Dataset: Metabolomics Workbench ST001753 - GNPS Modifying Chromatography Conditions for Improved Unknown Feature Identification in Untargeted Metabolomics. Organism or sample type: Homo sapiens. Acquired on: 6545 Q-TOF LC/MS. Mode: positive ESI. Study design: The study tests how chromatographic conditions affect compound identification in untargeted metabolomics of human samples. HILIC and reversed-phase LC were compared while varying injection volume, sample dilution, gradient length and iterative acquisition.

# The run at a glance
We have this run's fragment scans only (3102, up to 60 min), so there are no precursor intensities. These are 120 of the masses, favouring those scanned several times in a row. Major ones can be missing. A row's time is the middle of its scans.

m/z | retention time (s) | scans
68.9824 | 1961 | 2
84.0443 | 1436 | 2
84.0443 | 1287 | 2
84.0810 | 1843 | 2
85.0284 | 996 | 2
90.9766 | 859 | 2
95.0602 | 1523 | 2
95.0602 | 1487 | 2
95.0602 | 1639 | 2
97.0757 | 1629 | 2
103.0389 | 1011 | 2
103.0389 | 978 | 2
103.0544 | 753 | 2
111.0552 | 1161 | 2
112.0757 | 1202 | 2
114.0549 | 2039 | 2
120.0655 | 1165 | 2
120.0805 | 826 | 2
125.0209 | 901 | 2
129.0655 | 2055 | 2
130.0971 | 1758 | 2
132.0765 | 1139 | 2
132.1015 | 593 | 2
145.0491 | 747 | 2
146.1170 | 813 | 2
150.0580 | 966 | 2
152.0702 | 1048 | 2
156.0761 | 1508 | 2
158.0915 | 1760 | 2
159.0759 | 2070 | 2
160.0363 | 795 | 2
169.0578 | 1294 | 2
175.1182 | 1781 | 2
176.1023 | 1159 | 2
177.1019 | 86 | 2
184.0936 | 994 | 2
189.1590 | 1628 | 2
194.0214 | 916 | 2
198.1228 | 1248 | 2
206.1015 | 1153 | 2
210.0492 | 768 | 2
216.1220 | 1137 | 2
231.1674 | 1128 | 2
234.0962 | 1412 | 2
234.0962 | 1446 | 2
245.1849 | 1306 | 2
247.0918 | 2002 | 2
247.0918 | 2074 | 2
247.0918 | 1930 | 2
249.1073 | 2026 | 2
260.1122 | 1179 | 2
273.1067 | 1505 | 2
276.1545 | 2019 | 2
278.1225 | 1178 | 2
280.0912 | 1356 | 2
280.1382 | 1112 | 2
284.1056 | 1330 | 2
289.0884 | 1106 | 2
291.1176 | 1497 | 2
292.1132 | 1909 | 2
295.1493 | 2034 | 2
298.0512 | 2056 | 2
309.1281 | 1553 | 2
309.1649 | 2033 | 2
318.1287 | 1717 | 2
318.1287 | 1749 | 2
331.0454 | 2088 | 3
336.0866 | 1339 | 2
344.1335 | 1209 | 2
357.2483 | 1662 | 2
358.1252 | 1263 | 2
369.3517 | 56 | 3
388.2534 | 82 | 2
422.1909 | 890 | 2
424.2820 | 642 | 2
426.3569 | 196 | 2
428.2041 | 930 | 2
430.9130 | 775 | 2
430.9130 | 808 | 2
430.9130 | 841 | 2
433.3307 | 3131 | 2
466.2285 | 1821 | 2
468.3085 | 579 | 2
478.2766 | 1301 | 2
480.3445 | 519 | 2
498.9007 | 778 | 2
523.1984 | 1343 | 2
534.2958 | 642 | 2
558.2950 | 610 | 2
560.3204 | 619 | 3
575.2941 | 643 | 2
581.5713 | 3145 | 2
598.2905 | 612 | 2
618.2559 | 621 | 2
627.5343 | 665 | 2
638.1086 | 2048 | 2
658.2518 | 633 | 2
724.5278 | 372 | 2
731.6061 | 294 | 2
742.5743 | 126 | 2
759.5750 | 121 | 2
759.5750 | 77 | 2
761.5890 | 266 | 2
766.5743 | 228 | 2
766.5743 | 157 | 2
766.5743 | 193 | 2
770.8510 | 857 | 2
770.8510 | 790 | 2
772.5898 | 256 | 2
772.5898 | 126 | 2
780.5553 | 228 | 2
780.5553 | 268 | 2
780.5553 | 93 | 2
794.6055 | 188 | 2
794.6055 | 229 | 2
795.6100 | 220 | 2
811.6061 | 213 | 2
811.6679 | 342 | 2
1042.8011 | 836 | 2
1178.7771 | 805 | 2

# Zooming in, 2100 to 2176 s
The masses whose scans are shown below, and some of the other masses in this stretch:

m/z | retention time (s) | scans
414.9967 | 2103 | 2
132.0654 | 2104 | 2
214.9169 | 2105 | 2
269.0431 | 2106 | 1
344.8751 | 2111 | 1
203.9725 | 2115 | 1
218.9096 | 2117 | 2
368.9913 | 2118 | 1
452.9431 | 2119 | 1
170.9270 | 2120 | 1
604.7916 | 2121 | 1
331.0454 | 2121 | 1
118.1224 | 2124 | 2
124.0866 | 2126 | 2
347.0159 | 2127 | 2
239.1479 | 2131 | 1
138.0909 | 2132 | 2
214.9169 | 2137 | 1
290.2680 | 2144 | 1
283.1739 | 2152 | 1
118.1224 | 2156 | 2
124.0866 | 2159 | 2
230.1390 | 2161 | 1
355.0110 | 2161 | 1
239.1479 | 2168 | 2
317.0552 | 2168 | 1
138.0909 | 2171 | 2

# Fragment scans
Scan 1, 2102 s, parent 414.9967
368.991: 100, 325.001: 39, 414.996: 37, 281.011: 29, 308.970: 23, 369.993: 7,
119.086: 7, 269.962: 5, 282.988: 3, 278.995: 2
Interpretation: Losses from the precursor: CH2O2 to 368.991. Low-mass fragments fit 119.086 C9H11+. Candidate ion formulas, none certain: C15H12ClN2O8S+ 0.10.

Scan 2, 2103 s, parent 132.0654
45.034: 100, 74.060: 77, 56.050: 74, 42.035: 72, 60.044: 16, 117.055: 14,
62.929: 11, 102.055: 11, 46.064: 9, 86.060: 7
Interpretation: The ion is C5H10NO3+. (p = 0.95).
Peak assignments: m/z 42.035 C2H4N+ (C3H6O3 lost) | m/z 45.034 C2H5O+ (C3H5NO2 lost) | m/z 46.064 C2H8N+ (C3H2O3 lost) | m/z 56.050 C3H6N+ (C2H4O3 lost) | m/z 60.044 C2H6NO+ (C3H4O2 lost) | m/z 74.060 C3H8NO+ (C2H2O2 lost) | m/z 86.060 C4H8NO+ (CH2O2 lost) | m/z 102.055 C4H8NO2+ (CH2O lost)

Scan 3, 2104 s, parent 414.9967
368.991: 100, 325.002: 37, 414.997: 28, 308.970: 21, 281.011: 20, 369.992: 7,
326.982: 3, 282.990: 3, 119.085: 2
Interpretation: Losses from the precursor: CH2O2 to 368.991. Candidate ion formulas, none certain: C15H12ClN2O8S+ 0.09.

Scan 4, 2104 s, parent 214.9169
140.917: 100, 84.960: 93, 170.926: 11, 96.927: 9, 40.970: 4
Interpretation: Reads as inorganic or metal-containing ion. (p = 0.80)

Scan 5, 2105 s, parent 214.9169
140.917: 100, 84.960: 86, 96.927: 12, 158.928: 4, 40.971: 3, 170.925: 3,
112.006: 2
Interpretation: Reads as inorganic or metal-containing ion. (p = 0.80)

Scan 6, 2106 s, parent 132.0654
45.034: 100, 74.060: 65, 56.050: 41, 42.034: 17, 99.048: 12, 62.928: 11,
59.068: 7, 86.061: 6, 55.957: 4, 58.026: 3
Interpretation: Likely formula C5H9NO3 ([M+H]+, ion C5H10NO3+). (p = 0.89).
Ranked candidates for C5H9NO3 [M+H]+: 3-(2-hydroxyethyl)-1,3-oxazolidin-5-one, O=C1CN(CCO)CO1: 0.06 | 2-(1,3-oxazolidin-3-yl)acetic acid, O=C(O)CN1CCOC1: 0.06 | something else: 0.88
Peak assignments: m/z 42.034 C2H4N+ (C3H6O3 lost) | m/z 45.034 C2H5O+ (C3H5NO2 lost) | m/z 56.050 C3H6N+ (C2H4O3 lost) | m/z 74.060 C3H8NO+ (C2H2O2 lost) | m/z 86.061 C4H8NO+ (CH2O2 lost)

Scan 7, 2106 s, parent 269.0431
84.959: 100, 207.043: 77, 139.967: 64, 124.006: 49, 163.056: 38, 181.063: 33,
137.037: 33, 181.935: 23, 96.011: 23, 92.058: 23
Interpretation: No confident match or formula.

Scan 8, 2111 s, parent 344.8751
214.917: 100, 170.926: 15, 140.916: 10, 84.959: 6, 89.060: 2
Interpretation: Reads as inorganic or metal-containing ion. (p = 0.80)

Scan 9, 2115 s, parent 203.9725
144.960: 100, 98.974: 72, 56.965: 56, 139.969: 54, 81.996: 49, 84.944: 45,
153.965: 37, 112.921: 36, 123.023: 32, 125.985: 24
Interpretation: Reads as inorganic or metal-containing ion. (p = 0.80)

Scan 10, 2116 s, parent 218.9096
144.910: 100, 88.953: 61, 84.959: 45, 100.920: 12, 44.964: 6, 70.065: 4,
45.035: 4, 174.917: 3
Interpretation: Reads as inorganic or metal-containing ion. (p = 0.80)

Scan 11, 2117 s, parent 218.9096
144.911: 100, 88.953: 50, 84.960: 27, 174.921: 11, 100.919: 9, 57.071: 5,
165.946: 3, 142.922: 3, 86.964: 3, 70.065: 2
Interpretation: Reads as inorganic or metal-containing ion. (p = 0.80)

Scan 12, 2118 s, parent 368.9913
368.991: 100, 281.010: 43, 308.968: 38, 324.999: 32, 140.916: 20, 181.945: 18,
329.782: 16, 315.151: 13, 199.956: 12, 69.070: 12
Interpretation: Low-mass fragments fit 69.070 C5H9+.

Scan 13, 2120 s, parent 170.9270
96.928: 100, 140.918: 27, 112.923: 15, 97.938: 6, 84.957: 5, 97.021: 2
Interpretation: Reads as inorganic or metal-containing ion. (p = 0.80)

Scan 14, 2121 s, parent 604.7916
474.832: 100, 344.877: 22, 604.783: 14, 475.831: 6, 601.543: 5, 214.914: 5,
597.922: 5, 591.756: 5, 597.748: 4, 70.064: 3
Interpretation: Reads as inorganic or metal-containing ion. This scan alone may not settle the call. (p = 0.70)

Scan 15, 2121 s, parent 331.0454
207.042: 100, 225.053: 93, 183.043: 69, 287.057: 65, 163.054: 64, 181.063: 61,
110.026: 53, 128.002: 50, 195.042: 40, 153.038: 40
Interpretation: Likely calcium adduct ion: CaC10H15N2O8+. (p = 0.79)

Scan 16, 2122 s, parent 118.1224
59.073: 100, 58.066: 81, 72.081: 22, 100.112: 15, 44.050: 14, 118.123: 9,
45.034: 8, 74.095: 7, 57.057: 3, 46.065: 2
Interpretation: [M+H]+ of C6H15NO, probably N,N-Diethylethanolamine, CCN(CC)CCO. (p = 0.80).
Ranked candidates for C6H15NO [M+H]+: N,N-Diethylethanolamine, CCN(CC)CCO: 0.80 | something else: 0.20
Peak assignments: m/z 44.050 C2H6N+ (C4H10O lost) | m/z 45.034 C2H5O+ (C4H11N lost) | m/z 58.066 C3H8N+ (C3H8O lost) | m/z 72.081 C4H10N+ (C2H6O lost) | m/z 74.095 C4H12N+ (C2H4O lost) | m/z 100.112 C6H14N+ (H2O lost) | m/z 118.123 C6H16NO+ precursor

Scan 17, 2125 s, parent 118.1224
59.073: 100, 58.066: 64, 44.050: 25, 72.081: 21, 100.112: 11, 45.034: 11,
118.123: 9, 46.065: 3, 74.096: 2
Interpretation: [M+H]+ of C6H15NO, probably N,N-Diethylethanolamine, CCN(CC)CCO. (p = 0.80). Likely class: Organonitrogen compounds.
Ranked candidates for C6H15NO [M+H]+: N,N-Diethylethanolamine, CCN(CC)CCO: 0.80 | something else: 0.20
Peak assignments: m/z 44.050 C2H6N+ (C4H10O lost) | m/z 45.034 C2H5O+ (C4H11N lost) | m/z 58.066 C3H8N+ (C3H8O lost) | m/z 72.081 C4H10N+ (C2H6O lost) | m/z 100.112 C6H14N+ (H2O lost) | m/z 118.123 C6H16NO+ precursor

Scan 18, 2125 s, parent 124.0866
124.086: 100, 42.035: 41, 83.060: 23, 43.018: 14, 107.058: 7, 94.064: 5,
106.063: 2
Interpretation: The ion is C6H10N3+. (p = 1.00).
Peak assignments: m/z 42.035 C2H4N+ (C4H6N2 lost) | m/z 83.060 C4H7N2+ (C2H3N lost) | m/z 124.086 C6H10N3+ precursor

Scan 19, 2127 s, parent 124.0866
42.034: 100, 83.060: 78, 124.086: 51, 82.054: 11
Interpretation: The ion is C6H10N3+. (p = 0.97).
Peak assignments: m/z 42.034 C2H4N+ (C4H6N2 lost) | m/z 83.060 C4H7N2+ (C2H3N lost) | m/z 124.086 C6H10N3+ precursor

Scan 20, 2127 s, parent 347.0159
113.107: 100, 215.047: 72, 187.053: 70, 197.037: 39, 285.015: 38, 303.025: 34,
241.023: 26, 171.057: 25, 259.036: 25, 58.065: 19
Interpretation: Losses from the precursor: CO2 to 303.025. Low-mass fragments fit 113.107 C6H13N2+, 58.065 C3H8N+.

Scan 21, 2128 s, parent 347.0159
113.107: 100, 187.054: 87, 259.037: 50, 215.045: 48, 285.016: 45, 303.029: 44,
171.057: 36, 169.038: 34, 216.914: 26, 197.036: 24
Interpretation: Losses from the precursor: CO2 to 303.029. Low-mass fragments fit 113.107 C6H13N2+. Candidate ion formulas, none certain: C9H14N2NaO7P2+ 0.10.

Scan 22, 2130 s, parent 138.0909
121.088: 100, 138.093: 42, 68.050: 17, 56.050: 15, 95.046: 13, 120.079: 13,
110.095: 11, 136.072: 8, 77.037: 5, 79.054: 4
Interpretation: The ion is C8H12NO+. (p = 1.00).
Ranked candidates: 2,4,6-Trimethylpyridine 1-oxide, Cc1cc(C)[n+]([O-])c(C)c1 as [M+H]+: 0.09 | 1-hydroxy-2,4,5-trimethylpyridin-1-ium, Cc1cc(C)[n+](O)cc1C as [M]+: 0.05 | 1-hydroxy-3,4,5-trimethylpyridin-1-ium, Cc1c[n+](O)cc(C)c1C as [M]+: 0.05 | something else: 0.81
Peak assignments: m/z 56.050 C3H6N+ (C5H6O lost) | m/z 68.050 C4H6N+ (C4H6O lost) | m/z 77.037 C6H5+ (C2H7NO lost) | m/z 79.054 C6H7+ (C2H5NO lost)

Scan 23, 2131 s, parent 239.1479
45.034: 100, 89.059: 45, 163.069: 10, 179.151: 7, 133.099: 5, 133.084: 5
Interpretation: Tentatively pentaethylene glycol, OCCOCCOCCOCCOCCO (C10H22O6, [M+H]+). (p = 0.65).
Ranked candidates for C10H22O6 [M+H]+: pentaethylene glycol, OCCOCCOCCOCCOCCO: 0.65 | something else: 0.35
Peak assignments: m/z 45.034 C2H5O+ (C8H18O5 lost) | m/z 89.059 C4H9O2+ (C6H14O4 lost)

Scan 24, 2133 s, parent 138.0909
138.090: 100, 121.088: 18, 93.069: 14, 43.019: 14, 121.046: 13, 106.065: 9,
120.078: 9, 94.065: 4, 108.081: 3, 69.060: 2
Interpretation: The ion is C8H12NO+. (p = 0.99).
Ranked candidates for C8H11NO [M+H]+: 3,4,5-trimethyl-1-oxidopyridin-1-ium, Cc1c[n+]([O-])cc(C)c1C: 0.19 | 2-(3H-azepin-6-yl)ethanol, OCCC1=CN=CCC=C1: 0.05 | CC1=CC=C(C=NO)CC1: 0.05 | 2,3,4-trimethyl-1-oxidopyridin-1-ium, Cc1cc[n+]([O-])c(C)c1C: 0.04 | 2,3,5-trimethyl-1-oxidopyridin-1-ium, Cc1cc(C)c(C)[n+]([O-])c1: 0.03 | something else: 0.64
Peak assignments: m/z 43.019 C2H3O+ (C6H9N lost) | m/z 93.069 C7H9+ (CH3NO lost) | m/z 94.065 C6H8N+ (C2H4O lost) | m/z 106.065 C7H8N+ (CH4O lost) | m/z 108.081 C7H10N+ (CH2O lost) | m/z 138.090 C8H12NO+ precursor

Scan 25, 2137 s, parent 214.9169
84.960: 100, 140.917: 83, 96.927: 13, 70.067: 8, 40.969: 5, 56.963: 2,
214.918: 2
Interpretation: Reads as inorganic or metal-containing ion. (p = 0.80)

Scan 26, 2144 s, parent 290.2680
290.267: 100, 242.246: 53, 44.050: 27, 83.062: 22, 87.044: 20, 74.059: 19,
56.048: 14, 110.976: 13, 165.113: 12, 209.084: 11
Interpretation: Ion formula probably C16H36NO3+. This scan alone may not settle the call. (p = 0.59).
Ranked candidates for C16H32O3 [M+NH4]+: hydroxyhexadecanoate, CCCCCCCCCCCCCCC(O)C(=O)O: 0.10 | 16-hydroxypalmitic acid, O=C(O)CCCCCCCCCCCCCCCO: 0.04 | something else: 0.86
Peak assignments: m/z 44.050 C2H6N+ | m/z 56.048 C3H6N+ | m/z 74.059 C3H8NO+ | m/z 87.044 C4H7O2+ | m/z 242.246 C15H32NO+ (CH4O2 lost) | m/z 290.267 C16H36NO3+ precursor

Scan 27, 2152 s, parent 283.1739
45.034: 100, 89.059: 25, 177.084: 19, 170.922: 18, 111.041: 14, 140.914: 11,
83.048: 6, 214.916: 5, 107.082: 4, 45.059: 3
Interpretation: Low-mass fragments fit 89.059 C4H9O2+, 45.034 C2H5O+. Commonly read as 89.059 (polyethylene glycol unit), though other structures fit. Candidate ion formulas, none certain: C12H27O7+ 0.30.

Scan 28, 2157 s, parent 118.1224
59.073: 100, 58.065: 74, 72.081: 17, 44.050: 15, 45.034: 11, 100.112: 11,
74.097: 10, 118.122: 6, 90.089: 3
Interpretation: [M+H]+ of C6H15NO, probably N,N-Diethylethanolamine, CCN(CC)CCO. (p = 0.80). Likely class: Organonitrogen compounds.
Ranked candidates for C6H15NO [M+H]+: N,N-Diethylethanolamine, CCN(CC)CCO: 0.80 | something else: 0.20
Peak assignments: m/z 44.050 C2H6N+ (C4H10O lost) | m/z 45.034 C2H5O+ (C4H11N lost) | m/z 58.065 C3H8N+ (C3H8O lost) | m/z 72.081 C4H10N+ (C2H6O lost) | m/z 74.097 C4H12N+ (C2H4O lost) | m/z 100.112 C6H14N+ (H2O lost) | m/z 118.122 C6H16NO+ precursor

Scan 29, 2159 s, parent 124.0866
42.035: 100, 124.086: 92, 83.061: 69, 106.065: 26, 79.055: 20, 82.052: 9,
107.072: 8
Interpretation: The ion is C6H10N3+. (p = 1.00).
Peak assignments: m/z 42.035 C2H4N+ (C4H6N2 lost) | m/z 83.061 C4H7N2+ (C2H3N lost) | m/z 124.086 C6H10N3+ precursor

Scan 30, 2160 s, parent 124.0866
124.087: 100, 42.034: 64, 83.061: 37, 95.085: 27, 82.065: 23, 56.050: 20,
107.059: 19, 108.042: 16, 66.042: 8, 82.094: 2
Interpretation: The ion is C6H10N3+. (p = 1.00).
Peak assignments: m/z 42.034 C2H4N+ (C4H6N2 lost) | m/z 56.050 C3H6N+ (C3H4N2 lost) | m/z 82.065 C5H8N+ (CH2N2 lost) | m/z 83.061 C4H7N2+ (C2H3N lost) | m/z 124.087 C6H10N3+ precursor

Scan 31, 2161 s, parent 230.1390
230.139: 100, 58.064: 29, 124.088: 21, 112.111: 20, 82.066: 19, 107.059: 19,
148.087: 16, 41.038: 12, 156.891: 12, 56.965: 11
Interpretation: Candidate ion formulas, none certain: C11H20NO4+ 0.51. Assuming C11H20NO4+: assigned product ions: 112.111 C7H14N+, 82.066 C5H8N+, 58.064 C3H8N+, 41.038 C3H5+.

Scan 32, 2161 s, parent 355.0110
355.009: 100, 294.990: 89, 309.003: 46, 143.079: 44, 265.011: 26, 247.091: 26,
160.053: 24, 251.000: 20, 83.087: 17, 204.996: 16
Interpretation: Losses from the precursor: C2H4O2 to 294.990. Low-mass fragments fit 83.087 C6H11+.

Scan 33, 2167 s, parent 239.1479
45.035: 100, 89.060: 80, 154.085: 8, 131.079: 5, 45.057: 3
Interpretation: Tentatively pentaethylene glycol, OCCOCCOCCOCCOCCO (C10H22O6, [M+H]+). This scan alone may not settle the call. (p = 0.61).
Ranked candidates for C10H22O6 [M+H]+: pentaethylene glycol, OCCOCCOCCOCCOCCO: 0.61 | something else: 0.39
Peak assignments: m/z 45.035 C2H5O+ (C8H18O5 lost) | m/z 89.060 C4H9O2+ (C6H14O4 lost)

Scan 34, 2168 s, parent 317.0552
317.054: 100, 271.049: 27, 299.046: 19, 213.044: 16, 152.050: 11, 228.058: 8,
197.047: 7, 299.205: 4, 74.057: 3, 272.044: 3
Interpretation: Ion formula probably C18H9N2O4+. (p = 0.65).
Ranked candidates for C18H8N2O4 [M+H]+: 4,5,9,10-tetrahydroxypyrene-2,7-dicarbonitrile, N#Cc1cc2c(O)c(O)c3cc(C#N)cc4c(O)c(O)c(c1)c2c34: 0.10 | O=c1ccc(=O)c2c1c1[nH]c3ccccc3c1c1c(=O)[nH]c(=O)c21: 0.08 | something else: 0.82

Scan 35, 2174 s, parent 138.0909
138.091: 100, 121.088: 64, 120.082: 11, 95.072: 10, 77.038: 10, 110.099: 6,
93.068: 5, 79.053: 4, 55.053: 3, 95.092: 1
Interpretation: Likely formula C8H11NO ([M+H]+, ion C8H12NO+). (p = 0.74).
Ranked candidates: 2,4,6-Trimethylpyridine 1-oxide, Cc1cc(C)[n+]([O-])c(C)c1 as [M+H]+: 0.25 | 1-hydroxy-2,4,5-trimethylpyridin-1-ium, Cc1cc(C)[n+](O)cc1C as [M]+: 0.13 | 1-hydroxy-2,3,6-trimethylpyridin-1-ium, Cc1ccc(C)[n+](O)c1C as [M]+: 0.09 | 1-hydroxy-2,3,4-trimethylpyridin-1-ium, Cc1cc[n+](O)c(C)c1C as [M]+: 0.07 | 2,3,5-trimethyl-1-oxidopyridin-1-ium, Cc1cc(C)c(C)[n+]([O-])c1 as [M+H]+: 0.04 | something else: 0.42
Peak assignments: m/z 55.053 C4H7+ (C4H5NO lost) | m/z 77.038 C6H5+ (C2H7NO lost) | m/z 120.082 C8H10N+ (H2O lost) | m/z 138.091 C8H12NO+ precursor

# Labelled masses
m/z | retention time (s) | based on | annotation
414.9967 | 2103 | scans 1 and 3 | unlabelled
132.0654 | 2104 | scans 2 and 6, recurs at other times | probably C5H9NO3 [M+H]+ (perhaps background, or a peak's tail)
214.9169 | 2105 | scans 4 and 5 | probably an inorganic or metal-containing ion
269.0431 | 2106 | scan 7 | unlabelled
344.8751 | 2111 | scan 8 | probably an inorganic or metal-containing ion
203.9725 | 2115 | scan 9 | probably an inorganic or metal-containing ion
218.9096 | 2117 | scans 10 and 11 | probably an inorganic or metal-containing ion
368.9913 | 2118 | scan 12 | unlabelled
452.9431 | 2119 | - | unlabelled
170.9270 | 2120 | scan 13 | probably an inorganic or metal-containing ion
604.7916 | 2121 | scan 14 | probably an inorganic or metal-containing ion
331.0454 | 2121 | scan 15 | probably a calcium adduct ion
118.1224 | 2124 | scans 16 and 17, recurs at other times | likely N,N-Diethylethanolamine, C6H15NO [M+H]+, usually a lab contaminant (perhaps background, or a peak's tail)
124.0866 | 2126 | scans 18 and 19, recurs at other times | C6H10N3+ (perhaps background, or a peak's tail)
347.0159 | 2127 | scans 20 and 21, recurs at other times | unlabelled (perhaps background, or a peak's tail)
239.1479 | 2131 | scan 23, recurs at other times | tentatively pentaethylene glycol, C10H22O6 [M+H]+, usually a lab contaminant (perhaps background, or a peak's tail)
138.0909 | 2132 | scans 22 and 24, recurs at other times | C8H12NO+ (perhaps background, or a peak's tail)
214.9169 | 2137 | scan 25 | probably an inorganic or metal-containing ion
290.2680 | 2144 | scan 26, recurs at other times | tentatively C16H36NO3+ (perhaps background, or a peak's tail)
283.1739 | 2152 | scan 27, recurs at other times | unlabelled (perhaps background, or a peak's tail)
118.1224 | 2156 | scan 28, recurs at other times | likely N,N-Diethylethanolamine, C6H15NO [M+H]+, usually a lab contaminant (perhaps background, or a peak's tail)
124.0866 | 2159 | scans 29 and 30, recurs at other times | C6H10N3+ (perhaps background, or a peak's tail)
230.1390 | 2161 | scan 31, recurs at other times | unlabelled (perhaps background, or a peak's tail)
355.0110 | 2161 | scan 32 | unlabelled
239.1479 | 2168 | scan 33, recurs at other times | tentatively pentaethylene glycol, C10H22O6 [M+H]+, usually a lab contaminant (perhaps background, or a peak's tail)
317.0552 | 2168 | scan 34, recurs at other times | tentatively C18H9N2O4+ (perhaps background, or a peak's tail)
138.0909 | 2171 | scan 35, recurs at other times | probably C8H11NO [M+H]+ (perhaps background, or a peak's tail)